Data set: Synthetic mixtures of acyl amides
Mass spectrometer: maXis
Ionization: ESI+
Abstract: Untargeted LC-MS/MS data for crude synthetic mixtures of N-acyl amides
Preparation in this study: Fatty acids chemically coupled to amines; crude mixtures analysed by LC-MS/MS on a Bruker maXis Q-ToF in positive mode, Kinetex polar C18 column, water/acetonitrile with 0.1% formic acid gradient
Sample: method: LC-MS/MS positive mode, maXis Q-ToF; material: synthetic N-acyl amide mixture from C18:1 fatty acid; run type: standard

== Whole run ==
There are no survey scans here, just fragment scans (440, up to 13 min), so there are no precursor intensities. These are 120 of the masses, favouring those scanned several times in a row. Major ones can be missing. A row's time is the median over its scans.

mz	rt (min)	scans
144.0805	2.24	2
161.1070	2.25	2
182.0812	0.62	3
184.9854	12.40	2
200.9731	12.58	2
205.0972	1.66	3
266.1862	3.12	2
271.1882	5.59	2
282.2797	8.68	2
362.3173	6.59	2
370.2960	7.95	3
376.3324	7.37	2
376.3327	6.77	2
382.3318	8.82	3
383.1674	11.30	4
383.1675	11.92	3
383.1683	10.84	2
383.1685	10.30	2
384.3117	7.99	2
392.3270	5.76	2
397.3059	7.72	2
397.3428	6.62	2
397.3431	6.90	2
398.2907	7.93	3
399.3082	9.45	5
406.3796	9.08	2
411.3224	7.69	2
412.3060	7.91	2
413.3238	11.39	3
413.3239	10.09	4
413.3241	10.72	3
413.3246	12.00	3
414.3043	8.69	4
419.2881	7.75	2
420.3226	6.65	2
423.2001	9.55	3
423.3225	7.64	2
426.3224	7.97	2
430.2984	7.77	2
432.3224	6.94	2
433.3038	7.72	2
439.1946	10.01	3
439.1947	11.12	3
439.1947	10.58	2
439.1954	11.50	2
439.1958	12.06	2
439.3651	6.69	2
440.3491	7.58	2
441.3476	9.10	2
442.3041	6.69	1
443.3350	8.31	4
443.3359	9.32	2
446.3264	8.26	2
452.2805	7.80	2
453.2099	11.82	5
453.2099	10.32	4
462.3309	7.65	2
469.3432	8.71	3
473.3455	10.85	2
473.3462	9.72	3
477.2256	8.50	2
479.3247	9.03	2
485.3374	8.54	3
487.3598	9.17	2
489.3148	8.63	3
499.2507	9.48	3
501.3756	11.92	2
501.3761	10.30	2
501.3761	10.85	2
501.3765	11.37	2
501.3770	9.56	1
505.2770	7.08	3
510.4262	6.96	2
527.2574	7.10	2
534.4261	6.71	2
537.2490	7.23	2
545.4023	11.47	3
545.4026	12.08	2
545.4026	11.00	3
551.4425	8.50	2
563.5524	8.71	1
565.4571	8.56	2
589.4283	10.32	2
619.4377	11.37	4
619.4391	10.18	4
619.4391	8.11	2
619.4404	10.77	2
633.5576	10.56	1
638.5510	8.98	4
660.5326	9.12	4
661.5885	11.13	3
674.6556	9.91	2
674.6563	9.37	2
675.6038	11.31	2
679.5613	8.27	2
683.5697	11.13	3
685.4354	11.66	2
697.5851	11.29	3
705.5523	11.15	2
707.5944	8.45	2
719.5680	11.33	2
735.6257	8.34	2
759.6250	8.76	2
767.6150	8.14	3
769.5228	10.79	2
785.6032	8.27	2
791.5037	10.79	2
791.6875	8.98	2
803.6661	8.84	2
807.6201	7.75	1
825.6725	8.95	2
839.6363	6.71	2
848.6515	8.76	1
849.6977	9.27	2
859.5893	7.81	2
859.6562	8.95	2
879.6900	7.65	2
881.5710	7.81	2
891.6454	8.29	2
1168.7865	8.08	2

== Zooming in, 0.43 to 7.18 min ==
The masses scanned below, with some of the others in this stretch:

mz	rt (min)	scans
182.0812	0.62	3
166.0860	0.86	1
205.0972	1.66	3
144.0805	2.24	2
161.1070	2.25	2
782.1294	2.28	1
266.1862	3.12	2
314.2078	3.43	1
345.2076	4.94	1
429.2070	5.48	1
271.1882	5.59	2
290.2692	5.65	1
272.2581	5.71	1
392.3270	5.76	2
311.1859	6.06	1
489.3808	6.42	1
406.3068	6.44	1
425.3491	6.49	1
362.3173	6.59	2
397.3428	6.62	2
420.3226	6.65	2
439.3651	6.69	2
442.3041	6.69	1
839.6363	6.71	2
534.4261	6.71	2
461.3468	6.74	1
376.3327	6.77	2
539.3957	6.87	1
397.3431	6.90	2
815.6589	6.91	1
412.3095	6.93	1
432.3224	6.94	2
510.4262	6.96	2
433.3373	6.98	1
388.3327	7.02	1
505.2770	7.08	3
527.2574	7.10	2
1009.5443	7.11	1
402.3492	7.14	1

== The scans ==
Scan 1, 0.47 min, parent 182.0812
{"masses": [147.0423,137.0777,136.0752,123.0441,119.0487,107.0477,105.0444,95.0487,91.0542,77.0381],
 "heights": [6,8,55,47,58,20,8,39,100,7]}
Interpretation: Level 2: Tyrosine | C9H11NO3 | [M+H]+ | NC(Cc1ccc(O)cc1)C(=O)O.
Peak assignments:
  136.0752: C8H10NO+ tyrosine immonium
  123.0441: C7H7O2+ (C2H5NO lost)
  119.0487: C8H7O+ (CH5NO2 lost)
  95.0487: C6H7O+ (C3H5NO2 lost)
  91.0542: C7H7+ benzyl/tropylium
  77.0381: C6H5+ phenyl

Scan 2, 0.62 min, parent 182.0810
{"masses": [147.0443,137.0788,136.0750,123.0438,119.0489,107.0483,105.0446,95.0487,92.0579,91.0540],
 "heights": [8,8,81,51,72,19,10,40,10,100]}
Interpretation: C9H11NO3, seen as [M+H]+. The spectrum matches Tyrosine, C(c1ccc(O)cc1)C(N)C(=O)O (MSI level 2). Regioisomers cannot be ruled out by MS2.
Peak assignments:
  147.0443: C9H7O2+ (H2O + NH3 lost)
  136.0750: C8H10NO+ tyrosine immonium
  123.0438: C7H7O2+ (C2H5NO lost)
  119.0489: C8H7O+ (CH5NO2 lost)
  107.0483: C7H7O+ hydroxybenzyl
  95.0487: C6H7O+ (C3H5NO2 lost)
  91.0540: C7H7+ benzyl/tropylium

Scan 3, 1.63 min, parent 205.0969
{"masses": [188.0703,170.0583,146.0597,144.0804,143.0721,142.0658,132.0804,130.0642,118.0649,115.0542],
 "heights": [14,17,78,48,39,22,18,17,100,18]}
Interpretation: Putatively Tryptophan (C11H12N2O2, [M+H]+): OC(=O)C(N)Cc1c[nH]c2ccccc12 Stereochemistry is not determined.
Peak assignments:
  188.0703: C11H10NO2+ (NH3 lost)
  146.0597: C9H8NO+ (C2H5NO lost)
  144.0804: C10H10N+ (CH3NO2 lost)
  143.0721: C10H9N+•
  142.0658: C10H8N+ (CH5NO2 lost)
  132.0804: C9H10N+ (C2H3NO2 lost)
  130.0642: C9H8N+ indolylmethyl (quinolinium)
  118.0649: C8H8N+ (C3H5NO2 lost)
  115.0542: C9H7+ (C2H6N2O2 lost)

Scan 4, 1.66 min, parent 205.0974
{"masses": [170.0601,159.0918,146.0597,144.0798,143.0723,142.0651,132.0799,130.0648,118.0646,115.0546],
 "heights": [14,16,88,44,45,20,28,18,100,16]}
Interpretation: [M+H]+, C11H12N2O2, NC(Cc1c[nH]c2ccccc12)C(=O)O, Tryptophan [level 2].
Peak assignments:
  170.0601: C11H8NO+ (H2O + NH3 lost)
  159.0918: C10H11N2+ tryptophan immonium
  146.0597: C9H8NO+ (C2H5NO lost)
  144.0798: C10H10N+ (CH3NO2 lost)
  143.0723: C10H9N+•
  142.0651: C10H8N+ (CH5NO2 lost)
  132.0799: C9H10N+ (C2H3NO2 lost)
  130.0648: C9H8N+ indolylmethyl (quinolinium)
  118.0646: C8H8N+ (C3H5NO2 lost)
  115.0546: C9H7+ (C2H6N2O2 lost)

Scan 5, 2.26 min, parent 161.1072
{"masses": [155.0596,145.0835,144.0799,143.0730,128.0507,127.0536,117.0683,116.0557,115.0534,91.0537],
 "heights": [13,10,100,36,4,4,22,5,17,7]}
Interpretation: The ion is C10H13N2+. (p = 1.00). Class: Indoles and derivatives.
Peak assignments:
  144.0799: C10H10N+ (NH3 lost)
  143.0730: C10H9N+•
  115.0534: C9H7+ (CH6N2 lost)
  91.0537: C7H7+ (C3H6N2 lost)

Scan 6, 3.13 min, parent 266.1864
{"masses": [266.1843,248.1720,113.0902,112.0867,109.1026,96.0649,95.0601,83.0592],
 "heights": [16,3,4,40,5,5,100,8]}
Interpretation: Likely formula C14H23N3O2 ([M+H]+, ion C14H24N3O2+). (p = 0.75). Class: Fatty Acyls.
Peak assignments:
  266.1843: C14H24N3O2+ (precursor)
  112.0867: C5H10N3+ (C9H14O2 lost)
  95.0601: C5H7N2+ (C9H17NO2 lost)
  83.0592: C4H7N2+ (C10H17NO2 lost)

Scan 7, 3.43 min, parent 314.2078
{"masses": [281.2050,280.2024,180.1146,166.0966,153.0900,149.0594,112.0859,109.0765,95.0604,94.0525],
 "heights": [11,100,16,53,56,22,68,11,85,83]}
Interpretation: Best ion formula, uncertain: C15H28N3O4+. This ion alone may not settle the call. (p = 0.73).
Peak assignments:
  180.1146: C11H16O2+•
  166.0966: C8H12N3O+ (C7H16O3 lost)
  153.0900: C9H13O2+ (C6H15N3O2 lost)
  149.0594: C9H9O2+
  112.0859: C5H10N3+
  109.0765: C6H9N2+
  95.0604: C5H7N2+
  94.0525: C5H6N2+•

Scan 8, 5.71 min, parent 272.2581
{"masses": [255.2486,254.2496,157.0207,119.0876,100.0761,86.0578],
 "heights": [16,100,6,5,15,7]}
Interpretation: Best ion formula, uncertain: C16H34NO2+. This ion alone may not settle the call.

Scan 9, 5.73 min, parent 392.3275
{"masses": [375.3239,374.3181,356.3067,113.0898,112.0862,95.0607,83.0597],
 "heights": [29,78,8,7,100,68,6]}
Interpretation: Likely formula C23H41N3O2 ([M+H]+, ion C23H42N3O2+). (p = 0.97).
Peak assignments:
  356.3067: C23H38N3+ (2 H2O lost)
  112.0862: C5H10N3+
  95.0607: C5H7N2+
  83.0597: C4H7N2+

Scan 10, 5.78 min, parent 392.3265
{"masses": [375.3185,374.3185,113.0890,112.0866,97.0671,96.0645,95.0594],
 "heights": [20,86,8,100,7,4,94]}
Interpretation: Small ions: 112.0866 C5H10N3+, 95.0594 C5H7N2+.

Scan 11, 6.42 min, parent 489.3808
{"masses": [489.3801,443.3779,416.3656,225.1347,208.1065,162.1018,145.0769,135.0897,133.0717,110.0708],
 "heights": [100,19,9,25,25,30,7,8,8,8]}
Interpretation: Small ions: 162.1018 C9H12N3+, 110.0708 C5H8N3+. Possible markers: 110.0708 (histidine immonium). Candidate ion formulas, none certain: C28H49N4O3+, score 0.31.

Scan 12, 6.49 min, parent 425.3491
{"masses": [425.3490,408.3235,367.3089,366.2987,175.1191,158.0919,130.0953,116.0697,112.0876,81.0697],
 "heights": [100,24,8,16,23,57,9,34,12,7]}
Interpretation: Likely formula C23H44N4O3 ([M+H]+, ion C23H45N4O3+). (p = 0.94).
Peak assignments:
  425.3490: C23H45N4O3+ (precursor)
  366.2987: C22H40NO3+ (CH5N3 lost)
  175.1191: C6H15N4O2+
  158.0919: C6H12N3O2+
  116.0697: C5H10NO2+
  81.0697: C6H9+

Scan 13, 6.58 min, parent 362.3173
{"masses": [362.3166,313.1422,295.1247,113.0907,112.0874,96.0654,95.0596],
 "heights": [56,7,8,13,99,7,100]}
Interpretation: Likely formula C22H39N3O ([M+H]+, ion C22H40N3O+). (p = 1.00).
Peak assignments:
  362.3166: C22H40N3O+ (precursor)
  112.0874: C5H10N3+
  95.0596: C5H7N2+

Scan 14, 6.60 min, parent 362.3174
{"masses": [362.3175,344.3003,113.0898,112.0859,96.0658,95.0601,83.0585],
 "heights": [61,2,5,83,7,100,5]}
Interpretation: Likely formula C22H39N3O ([M+H]+, ion C22H40N3O+). (p = 1.00).
Peak assignments:
  362.3175: C22H40N3O+ (precursor)
  112.0859: C5H10N3+
  95.0601: C5H7N2+

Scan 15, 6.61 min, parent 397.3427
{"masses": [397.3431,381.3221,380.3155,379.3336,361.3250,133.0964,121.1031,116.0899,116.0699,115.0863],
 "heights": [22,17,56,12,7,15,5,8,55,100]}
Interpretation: Likely formula C23H44N2O3 ([M+H]+, ion C23H45N2O3+). (p = 0.97). Class: Carboxylic acids and derivatives.
Peak assignments:
  397.3431: C23H45N2O3+ (precursor)
  380.3155: C23H42NO3+ (NH3 lost)
  133.0964: C5H13N2O2+
  116.0699: C5H10NO2+
  115.0863: C5H11N2O+

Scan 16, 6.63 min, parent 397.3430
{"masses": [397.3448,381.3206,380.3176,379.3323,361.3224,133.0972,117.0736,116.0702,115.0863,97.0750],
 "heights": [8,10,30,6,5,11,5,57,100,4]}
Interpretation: Likely formula C23H44N2O3 ([M+H]+, ion C23H45N2O3+). (p = 0.99). Class: Carboxylic acids and derivatives.
Peak assignments:
  397.3448: C23H45N2O3+ (precursor)
  379.3323: C23H43N2O2+ (H2O lost)
  133.0972: C5H13N2O2+
  116.0702: C5H10NO2+
  115.0863: C5H11N2O+
  97.0750: C5H9N2+

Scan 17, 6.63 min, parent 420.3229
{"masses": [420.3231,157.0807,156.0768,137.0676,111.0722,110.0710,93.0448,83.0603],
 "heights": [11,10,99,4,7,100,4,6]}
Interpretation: The ion is C24H42N3O3+. (p = 1.00).
Peak assignments:
  420.3231: C24H42N3O3+ (precursor)
  156.0768: C6H10N3O2+
  110.0710: C5H8N3+
  83.0603: C4H7N2+

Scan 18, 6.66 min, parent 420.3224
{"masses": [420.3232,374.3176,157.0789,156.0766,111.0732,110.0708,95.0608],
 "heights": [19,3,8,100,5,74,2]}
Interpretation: The ion is C24H42N3O3+. (p = 1.00).
Peak assignments:
  420.3232: C24H42N3O3+ (precursor)
  156.0766: C6H10N3O2+
  110.0708: C5H8N3+

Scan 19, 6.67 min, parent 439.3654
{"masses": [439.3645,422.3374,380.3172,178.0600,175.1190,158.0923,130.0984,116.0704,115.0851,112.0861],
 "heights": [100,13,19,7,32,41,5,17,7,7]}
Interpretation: The ion is C24H47N4O3+. (p = 1.00).
Peak assignments:
  439.3645: C24H47N4O3+ (precursor)
  422.3374: C24H44N3O3+ (NH3 lost)
  178.0600: C8H8N3O2+
  175.1190: C6H15N4O2+
  158.0923: C6H12N3O2+
  116.0704: C5H10NO2+
  112.0861: C5H10N3+

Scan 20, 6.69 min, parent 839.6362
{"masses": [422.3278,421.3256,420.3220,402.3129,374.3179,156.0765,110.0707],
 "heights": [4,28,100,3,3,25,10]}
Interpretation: Best ion formula, uncertain: C48H83N6O6+. This ion alone may not settle the call. (p = 0.70).
Peak assignments:
  420.3220: C24H42N3O3+
  156.0765: C6H10N3O2+
  110.0707: C5H8N3+

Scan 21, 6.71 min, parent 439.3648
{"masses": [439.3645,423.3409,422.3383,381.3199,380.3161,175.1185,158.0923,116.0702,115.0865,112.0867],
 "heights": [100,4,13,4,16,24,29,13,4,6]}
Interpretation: The ion is C24H47N4O3+. (p = 1.00).
Peak assignments:
  439.3645: C24H47N4O3+ (precursor)
  422.3383: C24H44N3O3+ (NH3 lost)
  380.3161: C23H42NO3+ (CH5N3 lost)
  175.1185: C6H15N4O2+
  158.0923: C6H12N3O2+
  116.0702: C5H10NO2+
  115.0865: C5H11N2O+
  112.0867: C5H10N3+

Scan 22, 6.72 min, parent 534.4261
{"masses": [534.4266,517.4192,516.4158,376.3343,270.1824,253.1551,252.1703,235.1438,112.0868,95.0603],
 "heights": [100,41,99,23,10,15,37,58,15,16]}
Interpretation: Small ions: 95.0603 C5H7N2+.

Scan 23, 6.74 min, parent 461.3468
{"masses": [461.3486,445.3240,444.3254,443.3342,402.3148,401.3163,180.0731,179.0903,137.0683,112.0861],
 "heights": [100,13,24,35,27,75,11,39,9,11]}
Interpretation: Neutral losses: H2O to 443.3342. Small ions: 112.0861 C5H10N3+.

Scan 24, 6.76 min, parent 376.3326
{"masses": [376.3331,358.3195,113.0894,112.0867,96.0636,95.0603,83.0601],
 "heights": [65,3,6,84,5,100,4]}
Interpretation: The ion is C23H42N3O+. (p = 1.00).
Peak assignments:
  376.3331: C23H42N3O+ (precursor)
  112.0867: C5H10N3+
  95.0603: C5H7N2+
  83.0601: C4H7N2+

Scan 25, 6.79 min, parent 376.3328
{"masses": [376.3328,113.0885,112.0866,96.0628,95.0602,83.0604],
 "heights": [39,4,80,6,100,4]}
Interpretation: Likely formula C23H41N3O ([M+H]+, ion C23H42N3O+). (p = 0.98).
Peak assignments:
  376.3328: C23H42N3O+ (precursor)
  112.0866: C5H10N3+
  95.0602: C5H7N2+

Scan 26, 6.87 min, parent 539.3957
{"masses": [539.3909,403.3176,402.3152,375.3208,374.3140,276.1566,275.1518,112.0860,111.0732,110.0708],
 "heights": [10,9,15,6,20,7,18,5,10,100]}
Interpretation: Small ions: 112.0860 C5H10N3+, 110.0708 C5H8N3+. Possible markers: 110.0708 (histidine immonium).

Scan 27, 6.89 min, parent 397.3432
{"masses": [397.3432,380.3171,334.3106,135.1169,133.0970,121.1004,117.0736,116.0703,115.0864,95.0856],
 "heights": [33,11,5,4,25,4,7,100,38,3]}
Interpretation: The ion is C23H45N2O3+. (p = 1.00).
Peak assignments:
  397.3432: C23H45N2O3+ (precursor)
  334.3106: C22H40NO+ (CH5NO2 lost)
  133.0970: C5H13N2O2+
  116.0703: C5H10NO2+
  115.0864: C5H11N2O+

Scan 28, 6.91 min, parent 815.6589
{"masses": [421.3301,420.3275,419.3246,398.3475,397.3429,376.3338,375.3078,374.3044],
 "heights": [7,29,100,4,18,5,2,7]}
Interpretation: Likely formula C23H44N2O3 ([2M+Na]+, ion C46H88N4NaO6+). This ion alone may not settle the call. (p = 0.91).
Peak assignments:
  374.3044: C24H40NO2+

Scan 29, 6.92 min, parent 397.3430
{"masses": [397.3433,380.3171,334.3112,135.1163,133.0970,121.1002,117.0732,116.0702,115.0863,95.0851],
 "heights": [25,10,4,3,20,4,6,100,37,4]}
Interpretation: Comes out with scan 28, and the two masses fit one molecule, C23H44N2O3, as [2M+Na]+ there and [M+H]+ here. So this ion is probably C23H45N2O3+.
Peak assignments:
  397.3433: C23H45N2O3+ (precursor)
  334.3112: C22H40NO+ (CH5NO2 lost)
  133.0970: C5H13N2O2+
  121.1002: C9H13+
  116.0702: C5H10NO2+
  115.0863: C5H11N2O+

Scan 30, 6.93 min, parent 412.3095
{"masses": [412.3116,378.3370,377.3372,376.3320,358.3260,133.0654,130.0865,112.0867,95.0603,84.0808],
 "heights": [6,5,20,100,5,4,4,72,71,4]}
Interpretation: Neutral losses: HCl to 376.3320. Small ions: 112.0867 C5H10N3+, 95.0603 C5H7N2+.

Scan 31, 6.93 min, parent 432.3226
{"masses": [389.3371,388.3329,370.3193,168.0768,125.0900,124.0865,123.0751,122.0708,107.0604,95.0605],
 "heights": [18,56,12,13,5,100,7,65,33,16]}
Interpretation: Likely formula C25H41N3O3 ([M+H]+, ion C25H42N3O3+). (p = 0.96).
Peak assignments:
  388.3329: C24H42N3O+ (CO2 lost)
  370.3193: C24H40N3+ (CH2O3 lost)
  168.0768: C7H10N3O2+
  124.0865: C6H10N3+
  122.0708: C6H8N3+
  107.0604: C6H7N2+
  95.0605: C5H7N2+

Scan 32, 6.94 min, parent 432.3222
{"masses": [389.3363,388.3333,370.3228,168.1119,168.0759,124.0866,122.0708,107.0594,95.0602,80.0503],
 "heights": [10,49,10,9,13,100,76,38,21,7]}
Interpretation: Likely formula C25H41N3O3 ([M+H]+, ion C25H42N3O3+). (p = 0.96).
Peak assignments:
  388.3333: C24H42N3O+ (CO2 lost)
  168.1119: C8H14N3O+
  168.0759: C7H10N3O2+
  124.0866: C6H10N3+
  122.0708: C6H8N3+
  107.0594: C6H7N2+
  95.0602: C5H7N2+

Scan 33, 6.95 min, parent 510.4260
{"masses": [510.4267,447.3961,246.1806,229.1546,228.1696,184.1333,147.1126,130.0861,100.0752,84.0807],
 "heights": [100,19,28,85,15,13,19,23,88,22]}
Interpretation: Candidate ion formulas, none certain: C29H56N3O4+, score 0.86. The first would be C29H55N3O4 as [M+H]+. Under C29H56N3O4+: assigned product ions: 246.1806 C11H24N3O3+, 229.1546 C11H21N2O3+, 228.1696 C11H22N3O2+, 184.1333 C10H18NO2+, 147.1126 C6H15N2O2+, 130.0861 C6H12NO2+, 100.0752 C5H10NO+, 84.0807 C5H10N+.

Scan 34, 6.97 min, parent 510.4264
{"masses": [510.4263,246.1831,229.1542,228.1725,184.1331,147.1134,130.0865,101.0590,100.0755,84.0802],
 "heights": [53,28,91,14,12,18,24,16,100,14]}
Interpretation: Candidate ion formulas, none certain: C29H56N3O4+, score 0.86. The first would be C29H55N3O4 as [M+H]+. Under C29H56N3O4+: peaks explained: 229.1542 C11H21N2O3+, 184.1331 C10H18NO2+, 147.1134 C6H15N2O2+, 130.0865 C6H12NO2+, 101.0590 C5H9O2+, 100.0755 C5H10NO+, 84.0802 C5H10N+.

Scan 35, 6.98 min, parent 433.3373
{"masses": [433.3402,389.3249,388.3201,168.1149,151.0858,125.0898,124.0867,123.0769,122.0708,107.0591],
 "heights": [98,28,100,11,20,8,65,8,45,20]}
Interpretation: Small ions: 124.0867 C6H10N3+, 122.0708 C6H8N3+.

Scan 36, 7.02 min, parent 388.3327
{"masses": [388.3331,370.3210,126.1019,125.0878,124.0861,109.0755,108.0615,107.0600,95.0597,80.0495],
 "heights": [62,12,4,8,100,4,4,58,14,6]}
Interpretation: Likely formula C24H41N3O ([M+H]+, ion C24H42N3O+). (p = 0.99).
Chance of each structure for C24H41N3O [M+H]+:
  0.07 CCCCCCCCC=CCCCCCCCC(=O)N1CCc2nc[nH]c2C1 (in silico)
  0.07 CCCCCCCCC=CCCCCCCCC(=O)NCCc1cnccn1 (in silico)
  0.86 other
Peak assignments:
  388.3331: C24H42N3O+ (precursor)
  370.3210: C24H40N3+ (H2O lost)
  126.1019: C6H12N3+
  124.0861: C6H10N3+
  109.0755: C6H9N2+
  107.0600: C6H7N2+
  95.0597: C5H7N2+
  80.0495: C5H6N+

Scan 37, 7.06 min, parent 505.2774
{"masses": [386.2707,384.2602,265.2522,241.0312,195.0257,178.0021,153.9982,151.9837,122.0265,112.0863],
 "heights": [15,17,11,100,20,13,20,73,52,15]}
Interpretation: Likely formula C24H44N2O5S2 ([M+H]+, ion C24H45N2O5S2+). (p = 0.97).
Peak assignments:
  386.2707: C21H40NO3S+ (C3H5NO2S lost)
  265.2522: C18H33O+
  153.9982: C3H8NO2S2+
  151.9837: C3H6NO2S2+
  122.0265: C3H8NO2S+

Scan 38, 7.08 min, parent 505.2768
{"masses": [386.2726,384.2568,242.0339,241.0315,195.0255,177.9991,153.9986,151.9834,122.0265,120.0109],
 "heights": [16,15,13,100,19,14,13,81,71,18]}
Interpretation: Likely formula C24H44N2O5S2 ([M+H]+, ion C24H45N2O5S2+). (p = 0.99).
Peak assignments:
  386.2726: C21H40NO3S+ (C3H5NO2S lost)
  384.2568: C21H38NO3S+ (C3H7NO2S lost)
  177.9991: C5H8NO2S2+
  153.9986: C3H8NO2S2+
  151.9834: C3H6NO2S2+
  122.0265: C3H8NO2S+
  120.0109: C3H6NO2S+

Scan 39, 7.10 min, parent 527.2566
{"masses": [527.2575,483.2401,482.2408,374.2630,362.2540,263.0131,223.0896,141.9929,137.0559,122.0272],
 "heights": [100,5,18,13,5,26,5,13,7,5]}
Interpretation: Comes out with scan 37, and together they fit one molecule, C24H44N2O5S2, as [M+H]+ there and [M+Na]+ here. That would make the ion C24H44N2NaO5S2+.
Peak assignments:
  527.2575: C24H44N2NaO5S2+ (precursor)
  362.2540: C19H40NOS2+ (C5H4NNaO4 lost)
  223.0896: C11H15N2OS+
  141.9929: C3H5NNaO2S+
  137.0559: C3H9N2O4+
  122.0272: C3H8NO2S+

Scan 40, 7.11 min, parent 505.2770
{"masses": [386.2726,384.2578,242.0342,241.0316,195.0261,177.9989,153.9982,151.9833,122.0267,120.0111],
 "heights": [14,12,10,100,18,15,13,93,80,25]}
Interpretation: Likely formula C24H44N2O5S2 ([M+H]+, ion C24H45N2O5S2+). (p = 0.99).
Peak assignments:
  386.2726: C21H40NO3S+ (C3H5NO2S lost)
  177.9989: C5H8NO2S2+
  153.9982: C3H8NO2S2+
  151.9833: C3H6NO2S2+
  122.0267: C3H8NO2S+
  120.0111: C3H6NO2S+

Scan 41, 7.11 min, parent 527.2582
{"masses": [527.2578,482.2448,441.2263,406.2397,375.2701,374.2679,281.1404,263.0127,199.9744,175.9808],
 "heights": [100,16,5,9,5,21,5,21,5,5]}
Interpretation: Elutes with scan 37, and the two masses fit one molecule, C24H44N2O5S2, as [M+H]+ there and [M+Na]+ here. The ion is then C24H44N2NaO5S2+.
Peak assignments:
  527.2578: C24H44N2NaO5S2+ (precursor)
  374.2679: C23H36NO3+
  281.1404: C12H25O5S+
  175.9808: C3H7NNaO2S2+

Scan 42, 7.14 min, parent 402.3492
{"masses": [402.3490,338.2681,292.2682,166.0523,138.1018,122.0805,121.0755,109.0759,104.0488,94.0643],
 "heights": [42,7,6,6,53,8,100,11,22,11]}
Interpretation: Best ion formula, uncertain: C25H44N3O+. (p = 0.76).
Peak assignments:
  402.3490: C25H44N3O+ (precursor)
  138.1018: C7H12N3+
  121.0755: C7H9N2+
  109.0759: C6H9N2+
  104.0488: C7H6N+
  94.0643: C6H8N+

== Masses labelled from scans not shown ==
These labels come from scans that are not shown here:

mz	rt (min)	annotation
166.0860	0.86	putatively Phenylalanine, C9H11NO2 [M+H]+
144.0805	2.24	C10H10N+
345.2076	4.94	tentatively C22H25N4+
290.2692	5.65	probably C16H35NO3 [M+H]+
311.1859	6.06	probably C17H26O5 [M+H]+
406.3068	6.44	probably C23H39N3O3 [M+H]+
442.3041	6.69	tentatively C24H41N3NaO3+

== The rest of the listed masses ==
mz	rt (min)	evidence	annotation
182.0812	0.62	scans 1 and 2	putatively Tyrosine, C9H11NO3 [M+H]+
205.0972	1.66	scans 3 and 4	putatively Tryptophan, C11H12N2O2 [M+H]+
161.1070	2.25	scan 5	C10H13N2+
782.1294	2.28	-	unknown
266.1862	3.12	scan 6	probably C14H23N3O2 [M+H]+
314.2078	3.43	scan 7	tentatively C15H28N3O4+
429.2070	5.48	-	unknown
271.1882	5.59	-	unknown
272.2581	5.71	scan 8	tentatively C16H34NO2+
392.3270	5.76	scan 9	probably C23H41N3O2 [M+H]+
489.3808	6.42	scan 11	unknown
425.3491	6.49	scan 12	probably C23H44N4O3 [M+H]+
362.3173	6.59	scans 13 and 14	probably C22H39N3O [M+H]+
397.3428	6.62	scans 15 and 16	probably C23H44N2O3 [M+H]+
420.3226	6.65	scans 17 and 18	C24H42N3O3+
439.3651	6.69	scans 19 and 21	C24H47N4O3+
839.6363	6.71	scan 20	tentatively C48H83N6O6+
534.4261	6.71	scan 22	unknown
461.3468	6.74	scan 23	unknown
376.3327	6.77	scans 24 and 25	probably C23H41N3O [M+H]+
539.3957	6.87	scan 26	unknown
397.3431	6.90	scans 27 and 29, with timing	probably [M+H]+ of the molecule that gives 815.6589 (C23H44N2O3)
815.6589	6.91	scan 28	probably C23H44N2O3 [2M+Na]+
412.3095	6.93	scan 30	unknown
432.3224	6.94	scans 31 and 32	probably C25H41N3O3 [M+H]+
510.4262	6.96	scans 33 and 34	unknown
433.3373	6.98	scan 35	unknown
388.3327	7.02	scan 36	probably C24H41N3O [M+H]+
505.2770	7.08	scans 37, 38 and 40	probably C24H44N2O5S2 [M+H]+
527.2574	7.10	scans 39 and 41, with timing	probably [M+Na]+ of the molecule that gives 505.2770 (C24H44N2O5S2)
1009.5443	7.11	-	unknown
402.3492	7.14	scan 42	tentatively C25H44N3O+

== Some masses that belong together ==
- At 6.91 min, 2 masses probably come from one molecule, C23H44N2O3: 815.6589 [2M+Na]+ and 397.3431 [M+H]+.
- At 7.08 min, 2 masses probably come from one molecule, C24H44N2O5S2: 505.2770 [M+H]+ and 527.2574 [M+Na]+.